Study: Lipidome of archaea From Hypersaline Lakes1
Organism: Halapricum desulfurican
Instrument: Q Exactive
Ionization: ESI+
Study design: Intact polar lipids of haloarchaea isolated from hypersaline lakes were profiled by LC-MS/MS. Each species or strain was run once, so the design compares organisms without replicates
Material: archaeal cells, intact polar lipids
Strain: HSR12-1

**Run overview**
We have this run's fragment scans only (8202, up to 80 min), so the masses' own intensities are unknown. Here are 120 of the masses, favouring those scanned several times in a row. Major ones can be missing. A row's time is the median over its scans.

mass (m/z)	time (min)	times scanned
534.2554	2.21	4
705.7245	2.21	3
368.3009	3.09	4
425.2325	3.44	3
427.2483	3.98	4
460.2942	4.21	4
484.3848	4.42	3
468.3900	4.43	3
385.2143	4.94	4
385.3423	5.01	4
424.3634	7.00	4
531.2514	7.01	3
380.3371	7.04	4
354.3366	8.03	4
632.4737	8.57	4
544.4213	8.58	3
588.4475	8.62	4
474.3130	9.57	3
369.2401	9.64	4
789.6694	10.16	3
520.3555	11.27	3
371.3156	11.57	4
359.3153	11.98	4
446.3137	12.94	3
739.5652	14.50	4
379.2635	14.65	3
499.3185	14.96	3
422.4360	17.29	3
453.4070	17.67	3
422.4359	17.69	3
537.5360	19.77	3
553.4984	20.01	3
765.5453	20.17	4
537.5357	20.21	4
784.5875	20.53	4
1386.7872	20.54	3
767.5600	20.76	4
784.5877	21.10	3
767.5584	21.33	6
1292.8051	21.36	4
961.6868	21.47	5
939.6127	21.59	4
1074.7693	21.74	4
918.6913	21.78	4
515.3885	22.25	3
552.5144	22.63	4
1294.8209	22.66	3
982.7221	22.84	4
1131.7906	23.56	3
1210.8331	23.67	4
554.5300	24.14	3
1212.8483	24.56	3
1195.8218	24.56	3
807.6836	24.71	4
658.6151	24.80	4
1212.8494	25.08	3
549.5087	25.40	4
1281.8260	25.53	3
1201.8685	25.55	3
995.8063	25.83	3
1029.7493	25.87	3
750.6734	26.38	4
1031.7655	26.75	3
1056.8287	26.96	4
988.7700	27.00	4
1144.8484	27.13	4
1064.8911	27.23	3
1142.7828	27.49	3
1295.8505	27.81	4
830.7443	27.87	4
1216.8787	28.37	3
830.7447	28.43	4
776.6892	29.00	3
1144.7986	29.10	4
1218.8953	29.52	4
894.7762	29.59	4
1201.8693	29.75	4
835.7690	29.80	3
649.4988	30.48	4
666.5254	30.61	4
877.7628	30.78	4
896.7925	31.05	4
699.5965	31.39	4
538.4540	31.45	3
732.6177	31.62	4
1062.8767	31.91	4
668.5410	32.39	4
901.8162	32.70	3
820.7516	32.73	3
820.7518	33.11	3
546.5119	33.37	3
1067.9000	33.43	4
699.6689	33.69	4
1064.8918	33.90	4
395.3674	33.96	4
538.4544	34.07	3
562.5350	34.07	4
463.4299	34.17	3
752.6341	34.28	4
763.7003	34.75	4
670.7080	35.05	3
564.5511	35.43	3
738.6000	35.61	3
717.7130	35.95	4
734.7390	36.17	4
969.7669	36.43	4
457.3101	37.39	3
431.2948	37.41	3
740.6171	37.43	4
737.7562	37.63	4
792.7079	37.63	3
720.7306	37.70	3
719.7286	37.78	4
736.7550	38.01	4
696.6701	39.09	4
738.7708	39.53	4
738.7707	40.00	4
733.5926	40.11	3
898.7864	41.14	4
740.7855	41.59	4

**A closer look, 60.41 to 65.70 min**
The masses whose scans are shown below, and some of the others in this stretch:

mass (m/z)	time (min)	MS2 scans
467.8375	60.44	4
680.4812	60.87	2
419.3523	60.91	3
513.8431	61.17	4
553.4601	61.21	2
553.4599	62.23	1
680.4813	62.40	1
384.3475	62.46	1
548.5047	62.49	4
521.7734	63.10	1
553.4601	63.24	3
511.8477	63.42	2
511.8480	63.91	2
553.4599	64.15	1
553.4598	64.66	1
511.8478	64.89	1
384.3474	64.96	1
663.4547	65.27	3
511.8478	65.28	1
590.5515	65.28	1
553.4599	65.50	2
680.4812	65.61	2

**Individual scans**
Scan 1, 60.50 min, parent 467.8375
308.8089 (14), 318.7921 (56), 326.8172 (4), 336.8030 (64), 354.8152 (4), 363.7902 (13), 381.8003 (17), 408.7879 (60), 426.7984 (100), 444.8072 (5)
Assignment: Reads as inorganic or metal-containing ion.

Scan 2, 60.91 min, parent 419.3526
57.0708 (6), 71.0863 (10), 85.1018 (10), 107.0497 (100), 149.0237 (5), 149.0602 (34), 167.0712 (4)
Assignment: C27H47O3+; most likely C27H46O3 as [M+H]+. No structure assigned. Likely class: Fatty Acyls.
Assigned peaks: 167.0712: C9H11O3+; 149.0602: C9H9O2+; 107.0497: C7H7O+; 85.1018: C6H13+; 71.0863: C5H11+; 57.0708: C4H9+
Candidates for C27H46O3 [M+H]+, with the chance of each: octadecyl 3-(4-hydroxyphenyl)propanoate, CCCCCCCCCCCCCCCCCCOC(=O)CCc1ccc(O)cc1 0.29; something else 0.71

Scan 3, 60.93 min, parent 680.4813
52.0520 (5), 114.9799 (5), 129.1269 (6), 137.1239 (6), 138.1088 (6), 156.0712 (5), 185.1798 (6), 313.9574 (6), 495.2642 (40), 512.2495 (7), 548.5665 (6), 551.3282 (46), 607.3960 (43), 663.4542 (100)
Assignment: Composition C42H67NO4P+; not identified further. Another ion of the same compound would help confirm this.

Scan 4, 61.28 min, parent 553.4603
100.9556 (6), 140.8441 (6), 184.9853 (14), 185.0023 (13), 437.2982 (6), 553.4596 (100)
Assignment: Composition C35H62NaO3+; not identified further. Another ion of the same compound would help confirm this.

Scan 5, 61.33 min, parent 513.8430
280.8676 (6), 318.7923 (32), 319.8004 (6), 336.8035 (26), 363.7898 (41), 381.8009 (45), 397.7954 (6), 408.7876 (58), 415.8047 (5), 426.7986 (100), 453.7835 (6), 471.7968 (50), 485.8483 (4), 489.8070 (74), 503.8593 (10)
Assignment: Reads as inorganic or metal-containing ion.

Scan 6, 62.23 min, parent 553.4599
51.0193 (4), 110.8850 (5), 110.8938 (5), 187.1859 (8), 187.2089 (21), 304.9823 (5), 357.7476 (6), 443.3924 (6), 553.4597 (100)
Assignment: Composition C35H62NaO3+; not identified further. Another ion of the same compound would help confirm this.

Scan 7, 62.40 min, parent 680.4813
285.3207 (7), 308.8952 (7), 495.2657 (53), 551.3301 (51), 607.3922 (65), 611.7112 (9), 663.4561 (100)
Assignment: [M+NH4]+ of C42H63O4P, probably Tris(2,4-di-tert-butylphenyl)phosphate, CC(C)(C)c1ccc(OP(=O)(Oc2ccc(C(C)(C)C)cc2C(C)(C)C)Oc2ccc(C(C)(C)C)cc2C(C)(C)C)c(C(C)(C)C)c1. Likely class: Organic phosphoric acids and derivatives.
Assigned peaks: 663.4561: C42H64O4P+ (NH3 lost); 607.3922: C38H56O4P+ (C4H11N lost); 551.3301: C34H48O4P+ (C8H19N lost)
Candidates for C42H63O4P [M+NH4]+, with the chance of each: Tris(2,4-di-tert-butylphenyl)phosphate, CC(C)(C)c1ccc(OP(=O)(Oc2ccc(C(C)(C)C)cc2C(C)(C)C)Oc2ccc(C(C)(C)C)cc2C(C)(C)C)c(C(C)(C)C)c1 0.72; tris(3,5-ditert-butylphenyl) phosphate, CC(C)(C)c1cc(OP(=O)(Oc2cc(C(C)(C)C)cc(C(C)(C)C)c2)Oc2cc(C(C)(C)C)cc(C(C)(C)C)c2)cc(C(C)(C)C)c1 0.04; something else 0.24

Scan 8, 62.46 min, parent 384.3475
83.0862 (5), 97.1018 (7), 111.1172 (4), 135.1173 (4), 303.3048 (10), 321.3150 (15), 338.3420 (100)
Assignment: Composition C23H46NO3+; not identified further.

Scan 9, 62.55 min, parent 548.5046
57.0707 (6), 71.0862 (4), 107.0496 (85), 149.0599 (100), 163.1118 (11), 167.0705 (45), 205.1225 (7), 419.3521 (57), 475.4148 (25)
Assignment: [M+NH4]+ of C35H62O3; probably Irganox 1076, CCCCCCCCCCCCCCCCCCOC(=O)CCc1cc(C(C)(C)C)c(O)c(C(C)(C)C)c1 or a near isomer. Likely class: Fatty Acyls.
Assigned peaks: 205.1225: C13H17O2+; 167.0705: C9H11O3+; 163.1118: C11H15O+; 149.0599: C9H9O2+; 107.0496: C7H7O+; 71.0862: C5H11+; 57.0707: C4H9+

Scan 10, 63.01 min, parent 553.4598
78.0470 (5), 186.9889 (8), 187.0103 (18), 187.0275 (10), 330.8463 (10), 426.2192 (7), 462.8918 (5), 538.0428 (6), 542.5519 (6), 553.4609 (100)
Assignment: Composition C35H62NaO3+; not identified further. Another ion of the same compound would help confirm this.

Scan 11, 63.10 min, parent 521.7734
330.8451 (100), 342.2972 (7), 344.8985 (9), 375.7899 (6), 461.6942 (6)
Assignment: Reads as inorganic or metal-containing ion.

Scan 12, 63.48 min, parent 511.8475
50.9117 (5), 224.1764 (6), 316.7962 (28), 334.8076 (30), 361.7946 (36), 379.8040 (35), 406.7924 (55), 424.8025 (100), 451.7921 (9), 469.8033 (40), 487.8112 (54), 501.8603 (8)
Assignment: Reads as inorganic or metal-containing ion.

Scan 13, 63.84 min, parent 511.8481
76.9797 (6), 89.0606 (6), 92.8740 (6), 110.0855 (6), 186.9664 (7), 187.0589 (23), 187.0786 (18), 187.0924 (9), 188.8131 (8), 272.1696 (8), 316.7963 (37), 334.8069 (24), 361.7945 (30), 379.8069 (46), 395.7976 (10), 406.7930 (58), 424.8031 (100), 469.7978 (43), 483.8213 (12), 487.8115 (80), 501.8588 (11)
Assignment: Reads as inorganic or metal-containing ion.

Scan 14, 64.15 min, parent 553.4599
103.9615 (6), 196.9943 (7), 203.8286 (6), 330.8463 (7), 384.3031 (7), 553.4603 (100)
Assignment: Composition C35H62NaO3+; not identified further. Another ion of the same compound would help confirm this.

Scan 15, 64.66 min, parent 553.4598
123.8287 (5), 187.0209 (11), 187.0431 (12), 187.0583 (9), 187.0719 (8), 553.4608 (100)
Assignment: Composition C35H62NaO3+; not identified further. Another ion of the same compound would help confirm this.

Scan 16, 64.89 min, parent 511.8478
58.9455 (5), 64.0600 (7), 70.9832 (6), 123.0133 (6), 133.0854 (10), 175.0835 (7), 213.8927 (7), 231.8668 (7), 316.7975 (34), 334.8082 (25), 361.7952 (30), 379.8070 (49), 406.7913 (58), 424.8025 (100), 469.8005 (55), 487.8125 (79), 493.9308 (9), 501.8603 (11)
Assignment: Reads as inorganic or metal-containing ion.

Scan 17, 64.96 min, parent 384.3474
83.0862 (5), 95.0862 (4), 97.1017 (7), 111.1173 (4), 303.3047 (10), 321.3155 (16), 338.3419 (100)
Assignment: Composition C23H46NO3+; not identified further.

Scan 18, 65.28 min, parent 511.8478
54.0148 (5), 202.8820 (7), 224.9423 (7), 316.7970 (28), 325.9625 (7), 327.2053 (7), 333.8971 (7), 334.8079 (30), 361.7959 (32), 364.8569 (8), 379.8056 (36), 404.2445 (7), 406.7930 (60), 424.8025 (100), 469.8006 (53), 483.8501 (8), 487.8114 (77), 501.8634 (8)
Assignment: Reads as inorganic or metal-containing ion.

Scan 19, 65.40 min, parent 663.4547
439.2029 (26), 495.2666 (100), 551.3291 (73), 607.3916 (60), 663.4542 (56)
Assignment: [M+H]+ of C42H63O4P, probably Tris(2,4-di-tert-butylphenyl)phosphate, CC(C)(C)c1ccc(OP(=O)(Oc2ccc(C(C)(C)C)cc2C(C)(C)C)Oc2ccc(C(C)(C)C)cc2C(C)(C)C)c(C(C)(C)C)c1.

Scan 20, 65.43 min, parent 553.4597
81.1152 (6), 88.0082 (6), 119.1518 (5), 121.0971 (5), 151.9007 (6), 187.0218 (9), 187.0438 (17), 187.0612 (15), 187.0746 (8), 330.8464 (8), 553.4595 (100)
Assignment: Composition C35H62NaO3+; not identified further. Another ion of the same compound would help confirm this.

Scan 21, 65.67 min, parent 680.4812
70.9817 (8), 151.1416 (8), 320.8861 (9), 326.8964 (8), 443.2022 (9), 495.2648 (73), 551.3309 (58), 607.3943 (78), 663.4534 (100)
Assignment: Composition C42H67NO4P+; not identified further. Another ion of the same compound would help confirm this.

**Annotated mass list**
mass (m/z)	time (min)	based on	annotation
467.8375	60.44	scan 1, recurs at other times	probably an inorganic or metal-containing ion (perhaps background, or a peak's tail)
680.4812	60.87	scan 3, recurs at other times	probably C42H67NO4P+ (perhaps background, or a peak's tail)
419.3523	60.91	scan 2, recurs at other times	probably C27H46O3 [M+H]+ (perhaps background, or a peak's tail)
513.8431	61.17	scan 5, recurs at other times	probably an inorganic or metal-containing ion (perhaps background, or a peak's tail)
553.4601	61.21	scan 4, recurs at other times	probably C35H62NaO3+ (perhaps background, or a peak's tail)
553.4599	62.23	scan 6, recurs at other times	probably C35H62NaO3+ (perhaps background, or a peak's tail)
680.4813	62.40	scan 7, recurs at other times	likely Tris(2,4-di-tert-butylphenyl)phosphate, C42H63O4P [M+NH4]+, usually a lab contaminant (perhaps background, or a peak's tail)
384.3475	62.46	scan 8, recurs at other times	probably C23H46NO3+ (perhaps background, or a peak's tail)
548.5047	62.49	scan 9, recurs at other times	likely Irganox 1076 or an isomer, C35H62O3 [M+NH4]+, usually a lab contaminant (perhaps background, or a peak's tail)
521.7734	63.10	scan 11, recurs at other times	probably an inorganic or metal-containing ion (perhaps background, or a peak's tail)
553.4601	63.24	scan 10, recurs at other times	probably C35H62NaO3+ (perhaps background, or a peak's tail)
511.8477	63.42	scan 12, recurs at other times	probably an inorganic or metal-containing ion (perhaps background, or a peak's tail)
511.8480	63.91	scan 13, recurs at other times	probably an inorganic or metal-containing ion (perhaps background, or a peak's tail)
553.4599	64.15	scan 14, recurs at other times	probably C35H62NaO3+ (perhaps background, or a peak's tail)
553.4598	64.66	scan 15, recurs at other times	probably C35H62NaO3+ (perhaps background, or a peak's tail)
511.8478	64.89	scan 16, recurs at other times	probably an inorganic or metal-containing ion (perhaps background, or a peak's tail)
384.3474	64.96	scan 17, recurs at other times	probably C23H46NO3+ (perhaps background, or a peak's tail)
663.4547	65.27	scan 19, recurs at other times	likely Tris(2,4-di-tert-butylphenyl)phosphate, C42H63O4P [M+H]+, usually a lab contaminant (perhaps background, or a peak's tail)
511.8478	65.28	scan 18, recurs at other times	probably an inorganic or metal-containing ion (perhaps background, or a peak's tail)
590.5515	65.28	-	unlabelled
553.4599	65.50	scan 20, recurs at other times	probably C35H62NaO3+ (perhaps background, or a peak's tail)
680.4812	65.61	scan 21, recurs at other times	probably C42H67NO4P+ (perhaps background, or a peak's tail)